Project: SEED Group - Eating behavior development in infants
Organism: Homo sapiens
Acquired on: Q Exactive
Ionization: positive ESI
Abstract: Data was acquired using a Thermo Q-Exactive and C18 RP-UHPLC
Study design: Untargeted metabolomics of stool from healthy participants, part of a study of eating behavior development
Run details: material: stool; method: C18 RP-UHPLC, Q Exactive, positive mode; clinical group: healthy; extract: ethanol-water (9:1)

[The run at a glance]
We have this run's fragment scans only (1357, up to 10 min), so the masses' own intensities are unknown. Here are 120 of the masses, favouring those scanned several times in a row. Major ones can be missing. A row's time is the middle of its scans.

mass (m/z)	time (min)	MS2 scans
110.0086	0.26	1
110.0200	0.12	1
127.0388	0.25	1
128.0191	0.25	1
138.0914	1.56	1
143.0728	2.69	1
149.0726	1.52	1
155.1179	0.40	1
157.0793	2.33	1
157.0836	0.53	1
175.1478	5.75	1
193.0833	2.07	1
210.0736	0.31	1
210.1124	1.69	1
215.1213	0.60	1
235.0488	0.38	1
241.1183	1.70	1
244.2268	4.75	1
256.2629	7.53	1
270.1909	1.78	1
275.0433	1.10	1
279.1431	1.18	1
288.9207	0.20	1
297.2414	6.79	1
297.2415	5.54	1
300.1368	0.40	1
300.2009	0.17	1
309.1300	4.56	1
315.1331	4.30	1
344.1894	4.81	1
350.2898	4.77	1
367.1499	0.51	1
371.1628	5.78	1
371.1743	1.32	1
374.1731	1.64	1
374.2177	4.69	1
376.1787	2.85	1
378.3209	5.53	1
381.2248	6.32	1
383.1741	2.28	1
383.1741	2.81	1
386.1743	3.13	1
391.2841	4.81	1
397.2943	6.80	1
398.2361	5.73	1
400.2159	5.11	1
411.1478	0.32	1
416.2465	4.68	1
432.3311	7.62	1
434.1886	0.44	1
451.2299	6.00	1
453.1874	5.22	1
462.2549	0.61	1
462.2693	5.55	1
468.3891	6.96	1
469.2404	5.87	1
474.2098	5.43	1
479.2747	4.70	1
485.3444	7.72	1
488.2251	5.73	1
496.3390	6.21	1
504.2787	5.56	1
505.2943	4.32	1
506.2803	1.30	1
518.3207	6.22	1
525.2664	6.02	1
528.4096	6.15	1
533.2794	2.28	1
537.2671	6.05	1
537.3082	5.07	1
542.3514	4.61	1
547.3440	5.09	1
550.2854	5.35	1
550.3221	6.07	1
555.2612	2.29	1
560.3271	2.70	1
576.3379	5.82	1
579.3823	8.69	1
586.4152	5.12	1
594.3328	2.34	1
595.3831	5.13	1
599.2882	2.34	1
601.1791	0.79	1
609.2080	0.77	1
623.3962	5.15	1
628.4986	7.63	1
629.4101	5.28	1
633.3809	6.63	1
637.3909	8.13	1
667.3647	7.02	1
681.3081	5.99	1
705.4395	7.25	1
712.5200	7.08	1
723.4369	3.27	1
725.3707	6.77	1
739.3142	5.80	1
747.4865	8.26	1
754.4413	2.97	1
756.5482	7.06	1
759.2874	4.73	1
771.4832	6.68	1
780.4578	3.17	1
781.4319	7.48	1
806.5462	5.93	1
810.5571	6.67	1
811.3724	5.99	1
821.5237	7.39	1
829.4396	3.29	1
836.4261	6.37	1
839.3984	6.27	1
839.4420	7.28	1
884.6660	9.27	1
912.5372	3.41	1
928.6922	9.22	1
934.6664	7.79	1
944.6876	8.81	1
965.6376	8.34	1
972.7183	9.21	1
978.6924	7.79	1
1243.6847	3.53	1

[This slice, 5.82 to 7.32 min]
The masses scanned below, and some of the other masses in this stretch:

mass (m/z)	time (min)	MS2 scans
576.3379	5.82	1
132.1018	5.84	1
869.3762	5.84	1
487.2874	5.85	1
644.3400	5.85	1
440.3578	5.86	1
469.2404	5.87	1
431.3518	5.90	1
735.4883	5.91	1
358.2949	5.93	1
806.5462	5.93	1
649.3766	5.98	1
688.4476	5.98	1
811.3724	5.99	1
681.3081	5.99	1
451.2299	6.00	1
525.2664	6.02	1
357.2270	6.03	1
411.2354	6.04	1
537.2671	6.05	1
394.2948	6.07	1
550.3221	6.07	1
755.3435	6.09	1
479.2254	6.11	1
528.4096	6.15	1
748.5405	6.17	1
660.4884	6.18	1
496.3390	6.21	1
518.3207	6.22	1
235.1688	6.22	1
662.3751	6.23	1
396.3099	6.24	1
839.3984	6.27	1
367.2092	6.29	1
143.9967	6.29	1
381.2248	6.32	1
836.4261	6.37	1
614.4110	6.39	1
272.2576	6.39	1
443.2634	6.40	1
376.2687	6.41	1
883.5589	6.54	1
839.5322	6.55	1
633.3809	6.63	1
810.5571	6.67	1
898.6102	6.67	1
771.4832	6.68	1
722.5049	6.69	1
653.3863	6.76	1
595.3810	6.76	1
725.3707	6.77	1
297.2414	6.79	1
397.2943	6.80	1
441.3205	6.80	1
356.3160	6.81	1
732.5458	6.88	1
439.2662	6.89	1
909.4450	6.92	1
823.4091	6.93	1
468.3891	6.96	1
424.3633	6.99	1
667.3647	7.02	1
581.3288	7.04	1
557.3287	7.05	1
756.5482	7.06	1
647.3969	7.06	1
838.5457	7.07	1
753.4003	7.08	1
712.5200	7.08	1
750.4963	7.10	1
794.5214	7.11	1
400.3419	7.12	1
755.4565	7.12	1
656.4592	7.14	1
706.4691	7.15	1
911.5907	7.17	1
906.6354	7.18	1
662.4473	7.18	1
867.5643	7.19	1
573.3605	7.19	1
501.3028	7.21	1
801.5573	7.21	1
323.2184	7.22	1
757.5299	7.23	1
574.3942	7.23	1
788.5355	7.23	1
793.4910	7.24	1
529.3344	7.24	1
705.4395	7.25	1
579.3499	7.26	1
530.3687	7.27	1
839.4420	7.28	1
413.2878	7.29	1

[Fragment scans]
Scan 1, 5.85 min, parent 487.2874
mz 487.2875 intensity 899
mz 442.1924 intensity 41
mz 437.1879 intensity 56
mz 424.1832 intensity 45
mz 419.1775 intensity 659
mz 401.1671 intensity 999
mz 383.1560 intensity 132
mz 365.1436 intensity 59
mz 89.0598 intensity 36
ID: Ion formula probably C23H44NaO9+. Another ion of the same compound would help confirm this. Some main peaks are unassigned, so the spectrum may be mixed.

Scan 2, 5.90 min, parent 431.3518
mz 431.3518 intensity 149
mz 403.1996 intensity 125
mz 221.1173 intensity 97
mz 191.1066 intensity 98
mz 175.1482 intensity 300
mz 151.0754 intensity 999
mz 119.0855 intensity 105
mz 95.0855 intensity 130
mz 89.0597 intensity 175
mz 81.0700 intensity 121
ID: Ion formula probably C28H47O3+.
Annotated peaks:
  431.3518 C28H47O3+ (precursor)
  221.1173 C13H17O3+
  191.1066 C12H15O2+
  175.1482 C13H19+
  151.0754 C9H11O2+
  119.0855 C9H11+
  95.0855 C7H11+
  81.0700 C6H9+

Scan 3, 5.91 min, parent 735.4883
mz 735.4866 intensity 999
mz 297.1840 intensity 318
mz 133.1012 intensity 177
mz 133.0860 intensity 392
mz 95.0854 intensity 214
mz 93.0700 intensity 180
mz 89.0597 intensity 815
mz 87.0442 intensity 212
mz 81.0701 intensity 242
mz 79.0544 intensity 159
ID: C36H72NaO13+; most likely C36H72O13 as [M+Na]+. No structure assigned. Another ion of the same compound would help confirm this.
Annotated peaks:
  735.4866 C36H72NaO13+ (precursor)
  95.0854 C7H11+
  93.0700 C7H9+
  89.0597 C4H9O2+
  87.0442 C4H7O2+
  81.0701 C6H9+
  79.0544 C6H7+

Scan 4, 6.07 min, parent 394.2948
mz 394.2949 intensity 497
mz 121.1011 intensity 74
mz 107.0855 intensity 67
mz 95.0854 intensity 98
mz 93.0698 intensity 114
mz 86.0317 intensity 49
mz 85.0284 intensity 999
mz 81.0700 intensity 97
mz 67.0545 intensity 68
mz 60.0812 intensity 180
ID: Composition C23H40NO4+; not identified further.
Annotated peaks:
  394.2949 C23H40NO4+ (precursor)
  121.1011 C9H13+
  107.0855 C8H11+
  95.0854 C7H11+
  93.0698 C7H9+
  85.0284 C4H5O2+
  81.0700 C6H9+
  67.0545 C5H7+
  60.0812 C3H10N+

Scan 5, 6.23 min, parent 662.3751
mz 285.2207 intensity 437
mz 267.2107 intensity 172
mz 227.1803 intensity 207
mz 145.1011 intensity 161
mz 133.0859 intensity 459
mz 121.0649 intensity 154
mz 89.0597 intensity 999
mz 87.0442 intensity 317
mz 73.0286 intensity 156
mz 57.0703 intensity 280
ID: C32H56NO13+; most likely C32H52O13 as [M+NH4]+. No structure assigned.
Annotated peaks:
  285.2207 C20H29O+
  267.2107 C20H27+
  227.1803 C17H23+
  145.1011 C11H13+
  121.0649 C8H9O+
  89.0597 C4H9O2+
  87.0442 C4H7O2+
  73.0286 C3H5O2+
  57.0703 C4H9+

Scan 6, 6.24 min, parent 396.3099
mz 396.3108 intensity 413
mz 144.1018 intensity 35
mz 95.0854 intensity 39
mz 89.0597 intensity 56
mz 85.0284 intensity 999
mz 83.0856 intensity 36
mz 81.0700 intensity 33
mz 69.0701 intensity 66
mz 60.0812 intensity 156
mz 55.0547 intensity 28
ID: Composition C23H42NO4+; not identified further.
Annotated peaks:
  396.3108 C23H42NO4+ (precursor)
  85.0284 C4H5O2+
  69.0701 C5H9+
  60.0812 C3H10N+

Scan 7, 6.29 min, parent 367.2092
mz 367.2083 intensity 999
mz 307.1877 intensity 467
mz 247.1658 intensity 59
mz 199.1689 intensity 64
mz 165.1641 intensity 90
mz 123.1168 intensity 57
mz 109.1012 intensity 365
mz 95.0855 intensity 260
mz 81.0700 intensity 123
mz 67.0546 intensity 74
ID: C18H32NaO6+; most likely C18H32O6 as [M+Na]+. No structure assigned.
Annotated peaks:
  367.2083 C18H32NaO6+ (precursor)
  307.1877 C16H28NaO4+ (loss of C2H4O2)
  247.1658 C14H24NaO2+ (loss of C4H8O4)
  199.1689 C12H23O2+ (loss of C6H9NaO4)
  165.1641 C12H21+
  123.1168 C9H15+
  109.1012 C8H13+
  95.0855 C7H11+
  81.0700 C6H9+
  67.0546 C5H7+

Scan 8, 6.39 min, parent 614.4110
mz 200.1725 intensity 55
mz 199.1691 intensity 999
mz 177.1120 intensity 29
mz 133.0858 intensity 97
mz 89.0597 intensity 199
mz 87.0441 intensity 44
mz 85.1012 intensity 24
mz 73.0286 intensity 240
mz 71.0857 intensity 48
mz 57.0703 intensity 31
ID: C29H60NO12+; most likely C29H56O12 as [M+NH4]+. No structure assigned.
Annotated peaks:
  199.1691 C12H23O2+
  89.0597 C4H9O2+
  87.0441 C4H7O2+
  73.0286 C3H5O2+
  71.0857 C5H11+
Candidates for C29H56O12 [M+NH4]+, with the chance of each:
  CCCCCCCCCC(=O)OCCOCCOCCOCCOCCOCCOCCOCCOCCC(=O)O 21%
  CCCCCCCCCC(=O)OCCOCCOCCOCCOCCOCCOCCOCCOCC(=O)OC 19%
  none of these 60%

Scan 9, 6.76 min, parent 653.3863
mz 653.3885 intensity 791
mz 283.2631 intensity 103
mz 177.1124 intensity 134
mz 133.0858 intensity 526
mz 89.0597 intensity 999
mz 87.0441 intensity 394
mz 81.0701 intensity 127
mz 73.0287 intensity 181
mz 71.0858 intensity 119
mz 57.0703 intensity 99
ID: C33H58NaO11+; most likely C33H58O11 as [M+Na]+. No structure assigned. A better scan would help confirm this.
Annotated peaks:
  653.3885 C33H58NaO11+ (precursor)
  283.2631 C18H35O2+
  177.1124 C8H17O4+
  89.0597 C4H9O2+
  87.0441 C4H7O2+
  81.0701 C6H9+
  73.0287 C3H5O2+
  71.0858 C5H11+
  57.0703 C4H9+

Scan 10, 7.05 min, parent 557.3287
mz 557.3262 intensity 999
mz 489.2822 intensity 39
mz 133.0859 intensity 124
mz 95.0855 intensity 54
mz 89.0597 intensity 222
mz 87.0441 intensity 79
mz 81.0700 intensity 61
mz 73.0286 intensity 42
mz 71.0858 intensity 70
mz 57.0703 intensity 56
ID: Formula candidates: C29H49O10+ 0.20. Low-mass fragments fit 95.0855 C7H11+, 89.0597 C4H9O2+, 87.0441 C4H7O2+, 81.0700 C6H9+, 73.0286 C3H5O2+, 71.0858 C5H11+, 57.0703 C4H9+. Commonly read as 89.0597 (polyethylene glycol unit), though other structures fit.

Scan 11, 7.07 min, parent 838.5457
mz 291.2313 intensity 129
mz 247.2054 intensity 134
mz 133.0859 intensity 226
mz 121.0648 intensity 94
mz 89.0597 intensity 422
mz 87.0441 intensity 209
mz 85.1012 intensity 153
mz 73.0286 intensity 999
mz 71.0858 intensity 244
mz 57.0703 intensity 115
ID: C42H80NO15+; most likely C42H76O15 as [M+NH4]+. No structure assigned.
Annotated peaks:
  291.2313 C19H31O2+
  247.2054 C17H27O+
  121.0648 C8H9O+
  89.0597 C4H9O2+
  87.0441 C4H7O2+
  85.1012 C6H13+
  73.0286 C3H5O2+
  71.0858 C5H11+
  57.0703 C4H9+
Candidates for C42H76O15 [M+NH4]+, with the chance of each:
  CCCCCCCCCc1ccc(OCCOCCOCCOCCOCCOCCOCCOCCOCCOCCOCCOCCOCCC(=O)O)cc1 20%
  CCCCCCCCCc1ccc(OCCOCCOCCOCCOCCOCCOCCOCCOCCOCCOCCOCCOCCOC=O)cc1 (in silico) 13%
  CCCCCCCCCc1ccc(OCCOCCOCCOCCOCCOCCOCCOCCOCCOCCOCCOCCOCC(=O)OC)cc1 5%
  none of these 62%

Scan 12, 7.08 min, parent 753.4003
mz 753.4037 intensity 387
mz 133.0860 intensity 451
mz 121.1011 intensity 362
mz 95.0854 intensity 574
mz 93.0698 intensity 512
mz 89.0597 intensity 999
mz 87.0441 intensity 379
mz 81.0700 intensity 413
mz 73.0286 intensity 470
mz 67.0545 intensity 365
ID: Low-mass fragments fit 121.1011 C9H13+, 95.0854 C7H11+, 93.0698 C7H9+, 89.0597 C4H9O2+, 87.0441 C4H7O2+, 81.0700 C6H9+, 73.0286 C3H5O2+, 67.0545 C5H7+. Commonly read as 89.0597 (polyethylene glycol unit), though other structures fit.

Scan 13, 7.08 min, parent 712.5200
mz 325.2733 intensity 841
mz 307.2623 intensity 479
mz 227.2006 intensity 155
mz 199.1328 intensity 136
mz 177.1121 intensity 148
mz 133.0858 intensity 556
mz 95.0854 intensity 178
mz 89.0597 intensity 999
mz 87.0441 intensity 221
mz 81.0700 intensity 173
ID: C36H74NO12+; most likely C36H70O12 as [M+NH4]+. No structure assigned. A better scan would help confirm this.
Annotated peaks:
  325.2733 C20H37O3+
  307.2623 C20H35O2+
  227.2006 C14H27O2+
  199.1328 C11H19O3+
  177.1121 C8H17O4+
  95.0854 C7H11+
  89.0597 C4H9O2+
  87.0441 C4H7O2+
  81.0700 C6H9+

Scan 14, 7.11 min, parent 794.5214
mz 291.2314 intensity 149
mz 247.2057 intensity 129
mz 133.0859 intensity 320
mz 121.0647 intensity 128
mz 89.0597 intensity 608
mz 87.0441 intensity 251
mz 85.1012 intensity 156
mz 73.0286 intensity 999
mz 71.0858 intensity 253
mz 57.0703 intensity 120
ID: C40H76NO14+; most likely C40H72O14 as [M+NH4]+. No structure assigned. A better scan would help confirm this.
Annotated peaks:
  291.2314 C19H31O2+
  247.2057 C17H27O+
  121.0647 C8H9O+
  89.0597 C4H9O2+
  87.0441 C4H7O2+
  85.1012 C6H13+
  73.0286 C3H5O2+
  71.0858 C5H11+
  57.0703 C4H9+
Candidates for C40H72O14 [M+NH4]+, with the chance of each:
  CCCCCCCCCc1ccc(OCCOCCOCCOCCOCCOCCOCCOCCOCCOCCOCCOCCC(=O)O)cc1 12%
  CCCCCCCCCc1ccc(OCCOCCOCCOCCOCCOCCOCCOCCOCCOCCOCCOCC(=O)OC)cc1 3%
  none of these 85%

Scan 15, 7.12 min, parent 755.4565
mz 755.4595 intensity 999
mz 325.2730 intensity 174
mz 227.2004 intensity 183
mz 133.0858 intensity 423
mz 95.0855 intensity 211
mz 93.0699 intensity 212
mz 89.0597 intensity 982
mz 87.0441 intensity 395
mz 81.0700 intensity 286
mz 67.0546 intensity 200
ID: C38H68NaO13+; most likely C38H68O13 as [M+Na]+. No structure assigned. Another ion of the same compound would help confirm this.
Annotated peaks:
  755.4595 C38H68NaO13+ (precursor)
  325.2730 C20H37O3+
  227.2004 C14H27O2+
  95.0855 C7H11+
  93.0699 C7H9+
  89.0597 C4H9O2+
  87.0441 C4H7O2+
  81.0700 C6H9+
  67.0546 C5H7+

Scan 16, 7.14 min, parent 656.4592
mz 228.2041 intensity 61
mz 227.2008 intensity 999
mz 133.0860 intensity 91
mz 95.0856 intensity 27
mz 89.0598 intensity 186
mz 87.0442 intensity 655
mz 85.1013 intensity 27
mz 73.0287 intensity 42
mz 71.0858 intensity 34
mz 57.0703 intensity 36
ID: Likely CCCCCCCCCCCC(=O)OCCOCCOCCOCCOCCOCCOCCOCCOCCOC(C)=O or a close isomer (C32H62O12, [M+NH4]+).
Annotated peaks:
  227.2008 C14H27O2+
  89.0598 C4H9O2+
  87.0442 C4H7O2+
  73.0287 C3H5O2+

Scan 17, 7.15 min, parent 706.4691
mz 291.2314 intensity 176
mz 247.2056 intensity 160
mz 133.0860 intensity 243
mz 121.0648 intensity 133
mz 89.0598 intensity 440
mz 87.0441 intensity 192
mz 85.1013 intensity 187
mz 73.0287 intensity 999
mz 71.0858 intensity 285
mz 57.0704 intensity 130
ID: C36H68NO12+; most likely C36H64O12 as [M+NH4]+. No structure assigned. A better scan would help confirm this.
Annotated peaks:
  291.2314 C19H31O2+
  247.2056 C17H27O+
  121.0648 C8H9O+
  89.0598 C4H9O2+
  87.0441 C4H7O2+
  85.1013 C6H13+
  73.0287 C3H5O2+
  71.0858 C5H11+
  57.0704 C4H9+
Candidates for C36H64O12 [M+NH4]+, with the chance of each:
  CCCCCCCCCc1ccc(OCCOCCOCCOCCOCCOCCOCCOCCOCCOCCOC=O)cc1 (in silico) 11%
  CCCCCCCCCc1ccc(OCCOCCOCCOCCOCCOCCOCCOCCOCCOCC(=O)OC)cc1 6%
  CCCCCCCCCc1ccc(OCCOCCOCCOCCOCCOCCOCCOCCOCCOCCC(=O)O)cc1 5%
  none of these 78%

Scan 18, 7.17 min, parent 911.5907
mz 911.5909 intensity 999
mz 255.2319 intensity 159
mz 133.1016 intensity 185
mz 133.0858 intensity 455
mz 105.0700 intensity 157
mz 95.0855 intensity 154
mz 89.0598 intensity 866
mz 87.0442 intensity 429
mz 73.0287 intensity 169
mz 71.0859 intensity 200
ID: Likely CCCCCCCCCCCCCC(=O)OCCOCCOCCOCCOCCOCCOCCOCCOCCOCCOCCOCCOCCOCCOCCO or a close isomer (C44H88O17, [M+Na]+). Another ion of the same compound would help confirm this.
Annotated peaks:
  911.5909 C44H88NaO17+ (precursor)
  255.2319 C16H31O2+
  105.0700 C8H9+
  95.0855 C7H11+
  89.0598 C4H9O2+
  87.0442 C4H7O2+
  73.0287 C3H5O2+
  71.0859 C5H11+

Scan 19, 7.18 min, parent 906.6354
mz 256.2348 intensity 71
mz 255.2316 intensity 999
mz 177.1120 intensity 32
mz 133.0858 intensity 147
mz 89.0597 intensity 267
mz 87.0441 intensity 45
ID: Appears at about the same time as scan 18, and the two masses fit one molecule, C44H88O17, as [M+Na]+ there and [M+NH4]+ here. Likely CCCCCCCCCCCCCC(=O)OCCOCCOCCOCCOCCOCCOCCOCCOCCOCCOCCOCCOCCOCCOCCO or a close isomer (C44H88O17, [M+NH4]+). Likely class: Fatty Acyls.
Annotated peaks:
  255.2316 C16H31O2+
  89.0597 C4H9O2+
  87.0441 C4H7O2+

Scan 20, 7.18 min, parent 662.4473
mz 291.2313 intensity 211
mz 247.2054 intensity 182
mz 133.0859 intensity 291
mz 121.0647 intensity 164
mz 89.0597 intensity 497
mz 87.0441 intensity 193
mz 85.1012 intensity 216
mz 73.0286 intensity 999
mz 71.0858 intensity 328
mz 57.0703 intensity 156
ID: C34H64NO11+; most likely C34H60O11 as [M+NH4]+. No structure assigned.
Annotated peaks:
  291.2313 C19H31O2+
  247.2054 C17H27O+
  121.0647 C8H9O+
  89.0597 C4H9O2+
  87.0441 C4H7O2+
  85.1012 C6H13+
  73.0286 C3H5O2+
  71.0858 C5H11+
  57.0703 C4H9+

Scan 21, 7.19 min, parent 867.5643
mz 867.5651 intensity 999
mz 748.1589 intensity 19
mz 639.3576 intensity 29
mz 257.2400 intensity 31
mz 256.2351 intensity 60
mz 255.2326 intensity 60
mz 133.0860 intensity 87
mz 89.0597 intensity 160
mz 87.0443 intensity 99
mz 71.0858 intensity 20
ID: [M+Na]+ of C42H84O16; a weak lead is CCCCCCCCCCCCCC(=O)OCCOCCOCCOCCOCCOCCOCCOCCOCCOCCOCCOCCOCCOCCO or something close to it. Another ion of the same compound would help confirm this.
Annotated peaks:
  867.5651 C42H84NaO16+ (precursor)
  639.3576 C28H56NaO14+
  255.2326 C16H31O2+
  89.0597 C4H9O2+
  87.0443 C4H7O2+
  71.0858 C5H11+

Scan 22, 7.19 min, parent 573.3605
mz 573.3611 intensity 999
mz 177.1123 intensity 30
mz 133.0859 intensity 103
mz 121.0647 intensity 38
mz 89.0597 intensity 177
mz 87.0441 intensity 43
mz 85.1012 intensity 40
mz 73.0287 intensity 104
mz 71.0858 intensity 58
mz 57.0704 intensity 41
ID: C28H54NaO10+; most likely C28H54O10 as [M+Na]+. No structure assigned.
Annotated peaks:
  573.3611 C28H54NaO10+ (precursor)
  177.1123 C8H17O4+
  121.0647 C8H9O+
  89.0597 C4H9O2+
  87.0441 C4H7O2+
  85.1012 C6H13+
  73.0287 C3H5O2+
  71.0858 C5H11+
  57.0704 C4H9+

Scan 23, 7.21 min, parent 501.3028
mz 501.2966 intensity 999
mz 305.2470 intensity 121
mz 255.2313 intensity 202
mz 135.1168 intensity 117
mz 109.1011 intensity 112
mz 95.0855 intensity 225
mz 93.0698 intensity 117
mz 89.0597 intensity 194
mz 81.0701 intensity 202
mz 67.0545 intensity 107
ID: Formula candidates: C26H45O9+ 0.11; C24H46NaO9+ 0.09. Low-mass fragments fit 135.1168 C10H15+, 109.1011 C8H13+, 95.0855 C7H11+, 93.0698 C7H9+, 89.0597 C4H9O2+, 81.0701 C6H9+, 67.0545 C5H7+. Commonly read as 89.0597 (polyethylene glycol unit), though other structures fit.

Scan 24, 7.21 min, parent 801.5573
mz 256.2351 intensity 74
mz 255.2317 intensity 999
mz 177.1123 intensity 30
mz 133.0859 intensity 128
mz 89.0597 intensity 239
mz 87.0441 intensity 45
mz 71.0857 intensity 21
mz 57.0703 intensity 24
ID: Likely CCCCCCCCCCCCCC(=O)OCCOCCOCCOCCOCCOCCOCCOCCOCCOCCOCCOCCOCCO or a close isomer (C40H80O15, [M+H]+).
Annotated peaks:
  255.2317 C16H31O2+
  89.0597 C4H9O2+
  87.0441 C4H7O2+

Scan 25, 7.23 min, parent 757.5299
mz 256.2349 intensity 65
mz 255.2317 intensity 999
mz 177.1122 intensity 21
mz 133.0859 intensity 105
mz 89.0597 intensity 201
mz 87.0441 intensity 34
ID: Likely CCCCCCCCCCCCCC(=O)OCCOCCOCCOCCOCCOCCOCCOCCOCCOCCOCCOCCO or a close isomer (C38H76O14, [M+H]+).
Annotated peaks:
  255.2317 C16H31O2+
  89.0597 C4H9O2+

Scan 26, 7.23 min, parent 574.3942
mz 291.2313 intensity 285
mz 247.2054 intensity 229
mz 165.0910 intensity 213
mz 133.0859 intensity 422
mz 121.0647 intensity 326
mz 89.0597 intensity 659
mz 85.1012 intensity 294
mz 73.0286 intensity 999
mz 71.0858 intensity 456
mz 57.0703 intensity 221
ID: [M+NH4]+ of C30H52O9; a weak lead is CCCCCCCCCc1ccc(OCCOCCOCCOCCOCCOCCOCCC(=O)O)cc1 or something close to it.
Annotated peaks:
  291.2313 C19H31O2+
  247.2054 C17H27O+
  165.0910 C10H13O2+
  121.0647 C8H9O+
  89.0597 C4H9O2+
  85.1012 C6H13+
  73.0286 C3H5O2+
  71.0858 C5H11+
  57.0703 C4H9+
Candidates for C30H52O9 [M+NH4]+, with the chance of each:
  CCCCCCCCCc1ccc(OCCOCCOCCOCCOCCOCCOCCC(=O)O)cc1 21%
  CCCCCCCCCc1ccc(OCCOCCOCCOCCOCCOCCOCCOC=O)cc1 (in silico) 5%
  none of these 74%

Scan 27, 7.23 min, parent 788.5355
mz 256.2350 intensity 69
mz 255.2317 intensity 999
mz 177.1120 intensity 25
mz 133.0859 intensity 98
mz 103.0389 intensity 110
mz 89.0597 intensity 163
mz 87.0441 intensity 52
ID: C38H78NO15+; most likely C38H74O15 as [M+NH4]+. No structure assigned.
Annotated peaks:
  255.2317 C16H31O2+
  103.0389 C4H7O3+
  89.0597 C4H9O2+
  87.0441 C4H7O2+
Candidates for C38H74O15 [M+NH4]+, with the chance of each:
  CCCCCCCCCCCCCC(=O)OCCOCCOCCOCCOCCOCCOCCOCCOCCOCCOCCOCC(=O)O (in silico) 19%
  none of these 81%

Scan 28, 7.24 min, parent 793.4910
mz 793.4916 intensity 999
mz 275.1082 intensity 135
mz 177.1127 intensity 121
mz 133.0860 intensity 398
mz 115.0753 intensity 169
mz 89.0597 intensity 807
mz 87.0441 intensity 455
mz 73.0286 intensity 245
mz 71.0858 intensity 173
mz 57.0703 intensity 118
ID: Comes out with scan 27, and together they fit one molecule, C38H74O15, as [M+NH4]+ there and [M+Na]+ here. The ion is then C38H74NaO15+.
Annotated peaks:
  793.4916 C38H74NaO15+ (precursor)
  177.1127 C8H17O4+
  115.0753 C6H11O2+
  89.0597 C4H9O2+
  87.0441 C4H7O2+
  73.0286 C3H5O2+
  71.0858 C5H11+
  57.0703 C4H9+

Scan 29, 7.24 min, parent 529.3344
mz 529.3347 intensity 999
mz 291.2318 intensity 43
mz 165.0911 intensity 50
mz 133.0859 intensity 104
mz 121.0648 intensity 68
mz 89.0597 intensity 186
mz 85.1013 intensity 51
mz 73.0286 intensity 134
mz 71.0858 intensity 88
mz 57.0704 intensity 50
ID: C26H50NaO9+; most likely C26H50O9 as [M+Na]+. No structure assigned. A better scan would help confirm this.
Annotated peaks:
  529.3347 C26H50NaO9+ (precursor)
  165.0911 C10H13O2+
  121.0648 C8H9O+
  89.0597 C4H9O2+
  85.1013 C6H13+
  73.0286 C3H5O2+
  71.0858 C5H11+
  57.0704 C4H9+

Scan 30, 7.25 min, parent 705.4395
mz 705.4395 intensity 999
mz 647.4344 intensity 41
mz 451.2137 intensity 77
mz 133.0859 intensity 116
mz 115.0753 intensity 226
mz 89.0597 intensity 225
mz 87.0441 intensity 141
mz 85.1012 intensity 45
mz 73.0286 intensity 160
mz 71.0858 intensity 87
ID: Ion formula probably C34H66NaO13+.
Annotated peaks:
  705.4395 C34H66NaO13+ (precursor)
  451.2137 C18H36NaO11+
  115.0753 C6H11O2+
  89.0597 C4H9O2+
  87.0441 C4H7O2+
  85.1012 C6H13+
  73.0286 C3H5O2+
  71.0858 C5H11+
Candidates for C34H66O13 [M+Na]+, with the chance of each:
  CCCCCCCCCCCCCC(=O)OCCOCCOCCOCCOCCOCCOCCOCCOCCOCC(=O)O (in silico) 9%
  CCCCCCCCCCCC(=O)OCCOCCOCCOCCOCCOCCOCCOCCOCCOCCOC(C)=O 5%
  CCCCCCCCCC(=O)OCCOCCOCCOCCOCCOCCOCCOCCOCCOCCOC(=O)CCC 3%
  none of these 83%

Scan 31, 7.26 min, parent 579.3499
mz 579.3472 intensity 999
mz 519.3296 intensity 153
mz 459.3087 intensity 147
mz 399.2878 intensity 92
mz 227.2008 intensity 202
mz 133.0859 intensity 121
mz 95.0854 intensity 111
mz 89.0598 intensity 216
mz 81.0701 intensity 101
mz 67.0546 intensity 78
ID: Appears at about the same time as scan 26, and together they fit one molecule, C30H52O9, as [M+NH4]+ there and [M+Na]+ here. [M+Na]+ of C30H52O9; a weak lead is CCCCCCCCCc1ccc(OCCOCCOCCOCCOCCOCCOCCC(=O)O)cc1 or something close to it. Another ion of the same compound would help confirm this.
Annotated peaks:
  579.3472 C30H52NaO9+ (precursor)
  519.3296 C28H48NaO7+ (loss of C2H4O2)
  399.2878 C24H40NaO3+ (loss of C6H12O6)
  227.2008 C14H27O2+
  95.0854 C7H11+
  89.0598 C4H9O2+
  81.0701 C6H9+
  67.0546 C5H7+

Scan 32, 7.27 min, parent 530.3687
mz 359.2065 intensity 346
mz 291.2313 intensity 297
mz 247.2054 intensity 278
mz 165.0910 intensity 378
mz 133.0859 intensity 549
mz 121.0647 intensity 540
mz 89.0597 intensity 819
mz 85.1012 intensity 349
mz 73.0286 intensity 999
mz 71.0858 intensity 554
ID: [M+NH4]+ of C28H48O8; a weak lead is CCCCCCCCc1ccc(OCCOCCOCCOCCOCCOCCOCC=O)cc1 or something close to it.
Annotated peaks:
  359.2065 C18H31O7+ (loss of C10H21NO)
  291.2313 C19H31O2+
  247.2054 C17H27O+
  165.0910 C10H13O2+
  121.0647 C8H9O+
  85.1012 C6H13+
  73.0286 C3H5O2+
  71.0858 C5H11+

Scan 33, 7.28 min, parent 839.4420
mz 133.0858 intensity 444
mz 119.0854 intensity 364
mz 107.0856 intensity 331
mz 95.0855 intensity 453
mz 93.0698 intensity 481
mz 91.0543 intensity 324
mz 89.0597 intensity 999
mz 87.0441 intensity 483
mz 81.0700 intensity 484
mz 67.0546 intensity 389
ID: Low-mass fragments fit 119.0854 C9H11+, 107.0856 C8H11+, 95.0855 C7H11+, 93.0698 C7H9+, 91.0543 C7H7+, 89.0597 C4H9O2+, 87.0441 C4H7O2+, 81.0700 C6H9+, 67.0546 C5H7+. Commonly read as 91.0543 (benzyl or tropylium), 89.0597 (polyethylene glycol unit), though other structures fit.

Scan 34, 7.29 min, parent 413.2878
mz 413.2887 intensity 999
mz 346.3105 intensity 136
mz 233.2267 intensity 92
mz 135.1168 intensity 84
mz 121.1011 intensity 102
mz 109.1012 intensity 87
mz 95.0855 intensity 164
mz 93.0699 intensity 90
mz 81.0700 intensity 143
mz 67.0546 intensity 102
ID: Ion formula probably C23H41O6+.
Annotated peaks:
  413.2887 C23H41O6+ (precursor)
  233.2267 C17H29+ (loss of C6H12O6)
  135.1168 C10H15+
  121.1011 C9H13+
  109.1012 C8H13+
  95.0855 C7H11+
  93.0699 C7H9+
  81.0700 C6H9+
  67.0546 C5H7+
Candidates for C23H40O6 [M+H]+, with the chance of each:
  2,4-diacetyloxyheptadec-16-enyl acetate, C=CCCCCCCCCCCCC(CC(COC(C)=O)OC(C)=O)OC(C)=O 22%
  none of these 78%

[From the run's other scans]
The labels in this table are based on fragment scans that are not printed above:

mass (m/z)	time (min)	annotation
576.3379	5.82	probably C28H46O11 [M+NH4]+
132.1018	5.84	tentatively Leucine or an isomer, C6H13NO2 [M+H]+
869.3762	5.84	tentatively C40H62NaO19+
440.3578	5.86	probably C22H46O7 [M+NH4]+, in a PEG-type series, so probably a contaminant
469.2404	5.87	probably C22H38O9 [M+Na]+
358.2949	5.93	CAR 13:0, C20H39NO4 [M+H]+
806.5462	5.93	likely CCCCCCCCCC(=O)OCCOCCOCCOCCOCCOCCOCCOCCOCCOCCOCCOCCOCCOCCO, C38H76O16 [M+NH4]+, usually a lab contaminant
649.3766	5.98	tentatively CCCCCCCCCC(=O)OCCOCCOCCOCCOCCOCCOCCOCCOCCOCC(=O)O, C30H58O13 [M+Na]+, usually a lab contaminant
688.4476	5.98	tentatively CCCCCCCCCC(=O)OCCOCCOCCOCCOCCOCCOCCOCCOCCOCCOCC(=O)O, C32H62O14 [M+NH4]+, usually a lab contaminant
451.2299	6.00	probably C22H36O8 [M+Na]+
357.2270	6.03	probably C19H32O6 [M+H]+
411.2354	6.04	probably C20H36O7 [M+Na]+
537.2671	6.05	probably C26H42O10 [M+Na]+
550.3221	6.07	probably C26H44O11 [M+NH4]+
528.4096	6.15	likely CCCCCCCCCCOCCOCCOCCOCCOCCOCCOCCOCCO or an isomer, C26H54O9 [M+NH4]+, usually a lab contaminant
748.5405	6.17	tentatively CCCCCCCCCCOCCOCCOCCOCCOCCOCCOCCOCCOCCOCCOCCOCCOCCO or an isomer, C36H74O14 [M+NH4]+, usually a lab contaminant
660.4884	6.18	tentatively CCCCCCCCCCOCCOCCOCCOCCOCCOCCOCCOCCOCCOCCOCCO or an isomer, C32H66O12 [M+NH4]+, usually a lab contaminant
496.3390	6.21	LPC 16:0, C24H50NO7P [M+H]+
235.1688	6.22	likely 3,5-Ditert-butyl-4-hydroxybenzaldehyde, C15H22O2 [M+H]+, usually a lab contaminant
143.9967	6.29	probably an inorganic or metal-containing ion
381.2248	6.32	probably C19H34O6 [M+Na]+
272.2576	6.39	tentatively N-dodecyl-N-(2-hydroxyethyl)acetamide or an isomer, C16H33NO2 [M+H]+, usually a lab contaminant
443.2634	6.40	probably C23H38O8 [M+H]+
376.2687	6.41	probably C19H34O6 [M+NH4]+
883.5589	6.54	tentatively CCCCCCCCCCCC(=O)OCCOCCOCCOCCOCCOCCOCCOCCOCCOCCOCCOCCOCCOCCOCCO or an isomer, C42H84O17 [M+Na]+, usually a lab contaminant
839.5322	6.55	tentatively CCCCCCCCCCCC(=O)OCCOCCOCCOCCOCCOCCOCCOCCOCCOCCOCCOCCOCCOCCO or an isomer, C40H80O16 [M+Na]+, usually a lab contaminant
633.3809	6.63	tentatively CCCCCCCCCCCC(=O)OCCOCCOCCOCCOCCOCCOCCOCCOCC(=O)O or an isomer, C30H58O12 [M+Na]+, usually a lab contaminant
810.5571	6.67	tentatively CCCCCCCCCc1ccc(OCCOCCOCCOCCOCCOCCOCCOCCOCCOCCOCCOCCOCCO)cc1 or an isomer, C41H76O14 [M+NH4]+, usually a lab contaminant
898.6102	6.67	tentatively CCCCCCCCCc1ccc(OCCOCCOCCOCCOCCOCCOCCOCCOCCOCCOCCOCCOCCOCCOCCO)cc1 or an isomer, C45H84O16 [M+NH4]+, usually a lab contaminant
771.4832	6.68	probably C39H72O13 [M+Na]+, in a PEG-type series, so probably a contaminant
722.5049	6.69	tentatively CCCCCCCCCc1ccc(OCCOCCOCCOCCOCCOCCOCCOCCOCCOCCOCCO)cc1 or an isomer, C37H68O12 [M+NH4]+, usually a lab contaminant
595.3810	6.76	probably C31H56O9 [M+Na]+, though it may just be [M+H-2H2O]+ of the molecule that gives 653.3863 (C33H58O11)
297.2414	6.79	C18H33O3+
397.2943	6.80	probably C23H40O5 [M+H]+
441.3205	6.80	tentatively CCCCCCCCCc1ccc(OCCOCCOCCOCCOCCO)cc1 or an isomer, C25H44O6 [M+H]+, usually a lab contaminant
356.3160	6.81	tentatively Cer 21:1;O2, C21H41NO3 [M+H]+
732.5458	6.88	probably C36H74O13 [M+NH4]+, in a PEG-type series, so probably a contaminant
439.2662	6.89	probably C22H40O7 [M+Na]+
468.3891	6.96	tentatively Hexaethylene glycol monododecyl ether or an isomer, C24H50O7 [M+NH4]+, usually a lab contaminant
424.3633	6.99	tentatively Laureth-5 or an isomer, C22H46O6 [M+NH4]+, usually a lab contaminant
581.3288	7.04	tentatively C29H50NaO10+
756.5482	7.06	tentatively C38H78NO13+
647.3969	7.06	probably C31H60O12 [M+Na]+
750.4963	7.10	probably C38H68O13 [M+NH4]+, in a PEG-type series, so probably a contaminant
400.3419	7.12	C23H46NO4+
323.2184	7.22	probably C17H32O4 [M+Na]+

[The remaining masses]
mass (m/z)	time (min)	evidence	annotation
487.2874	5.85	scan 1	tentatively C23H44NaO9+ (the spectrum may be mixed)
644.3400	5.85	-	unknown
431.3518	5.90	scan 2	tentatively C28H47O3+
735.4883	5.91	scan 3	probably C36H72O13 [M+Na]+
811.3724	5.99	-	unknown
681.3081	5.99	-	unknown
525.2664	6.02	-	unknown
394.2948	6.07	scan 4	C23H40NO4+
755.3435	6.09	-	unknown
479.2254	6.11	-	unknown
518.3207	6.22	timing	probably [M+Na]+ of the molecule that gives 496.3390 (LPC 16:0)
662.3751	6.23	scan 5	probably C32H52O13 [M+NH4]+
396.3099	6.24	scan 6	C23H42NO4+
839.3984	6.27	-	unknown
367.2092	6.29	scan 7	probably C18H32O6 [M+Na]+
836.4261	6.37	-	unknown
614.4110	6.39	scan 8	probably C29H56O12 [M+NH4]+
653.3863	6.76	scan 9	probably C33H58O11 [M+Na]+
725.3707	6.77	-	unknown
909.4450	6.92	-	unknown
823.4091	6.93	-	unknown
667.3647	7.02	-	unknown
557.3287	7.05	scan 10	unknown
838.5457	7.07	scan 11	probably C42H76O15 [M+NH4]+, in a PEG-type series, so probably a contaminant
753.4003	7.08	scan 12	unknown
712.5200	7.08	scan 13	probably C36H70O12 [M+NH4]+
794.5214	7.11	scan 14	probably C40H72O14 [M+NH4]+, in a PEG-type series, so probably a contaminant
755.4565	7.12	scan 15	probably C38H68O13 [M+Na]+
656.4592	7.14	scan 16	likely CCCCCCCCCCCC(=O)OCCOCCOCCOCCOCCOCCOCCOCCOCCOC(C)=O or an isomer, C32H62O12 [M+NH4]+, usually a lab contaminant
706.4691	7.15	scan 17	probably C36H64O12 [M+NH4]+, in a PEG-type series, so probably a contaminant
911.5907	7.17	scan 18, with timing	probably [M+Na]+ of the molecule that gives 906.6354 (C44H88O17), usually a lab contaminant
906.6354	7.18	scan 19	likely CCCCCCCCCCCCCC(=O)OCCOCCOCCOCCOCCOCCOCCOCCOCCOCCOCCOCCOCCOCCOCCO or an isomer, C44H88O17 [M+NH4]+, usually a lab contaminant
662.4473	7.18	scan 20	probably C34H60O11 [M+NH4]+
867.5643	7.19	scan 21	tentatively CCCCCCCCCCCCCC(=O)OCCOCCOCCOCCOCCOCCOCCOCCOCCOCCOCCOCCOCCOCCO or an isomer, C42H84O16 [M+Na]+, usually a lab contaminant
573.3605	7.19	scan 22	probably C28H54O10 [M+Na]+
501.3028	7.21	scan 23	unknown
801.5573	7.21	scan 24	likely CCCCCCCCCCCCCC(=O)OCCOCCOCCOCCOCCOCCOCCOCCOCCOCCOCCOCCOCCO or an isomer, C40H80O15 [M+H]+, usually a lab contaminant
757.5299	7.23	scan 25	likely CCCCCCCCCCCCCC(=O)OCCOCCOCCOCCOCCOCCOCCOCCOCCOCCOCCOCCO or an isomer, C38H76O14 [M+H]+, usually a lab contaminant
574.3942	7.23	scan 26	tentatively CCCCCCCCCc1ccc(OCCOCCOCCOCCOCCOCCOCCC(=O)O)cc1 or an isomer, C30H52O9 [M+NH4]+, usually a lab contaminant
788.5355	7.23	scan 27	probably C38H74O15 [M+NH4]+
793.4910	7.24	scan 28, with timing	probably [M+Na]+ of the molecule that gives 788.5355 (C38H74O15)
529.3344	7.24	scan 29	probably C26H50O9 [M+Na]+
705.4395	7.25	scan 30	tentatively C34H66NaO13+
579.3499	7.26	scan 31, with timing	probably [M+Na]+ of the molecule that gives 574.3942 (C30H52O9), usually a lab contaminant
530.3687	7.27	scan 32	tentatively CCCCCCCCc1ccc(OCCOCCOCCOCCOCCOCCOCC=O)cc1 or an isomer, C28H48O8 [M+NH4]+, usually a lab contaminant
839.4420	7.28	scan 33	unknown
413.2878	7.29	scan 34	tentatively C23H41O6+

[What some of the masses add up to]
- At 6.21 min, 2 masses probably come from one molecule, LPC 16:0 (C24H50NO7P): 496.3390 [M+H]+ and 518.3207 [M+Na]+.
- At 7.18 min, 2 masses probably come from one molecule, likely CCCCCCCCCCCCCC(=O)OCCOCCOCCOCCOCCOCCOCCOCCOCCOCCOCCOCCOCCOCCOCCO or an isomer (C44H88O17), usually a lab contaminant: 906.6354 [M+NH4]+ and 911.5907 [M+Na]+.
- At 7.23 min, 2 masses probably come from one molecule, tentatively CCCCCCCCCc1ccc(OCCOCCOCCOCCOCCOCCOCCC(=O)O)cc1 or an isomer (C30H52O9), usually a lab contaminant: 574.3942 [M+NH4]+ and 579.3499 [M+Na]+.
- At 7.23 min, 2 masses probably come from one molecule, C38H74O15: 788.5355 [M+NH4]+ and 793.4910 [M+Na]+.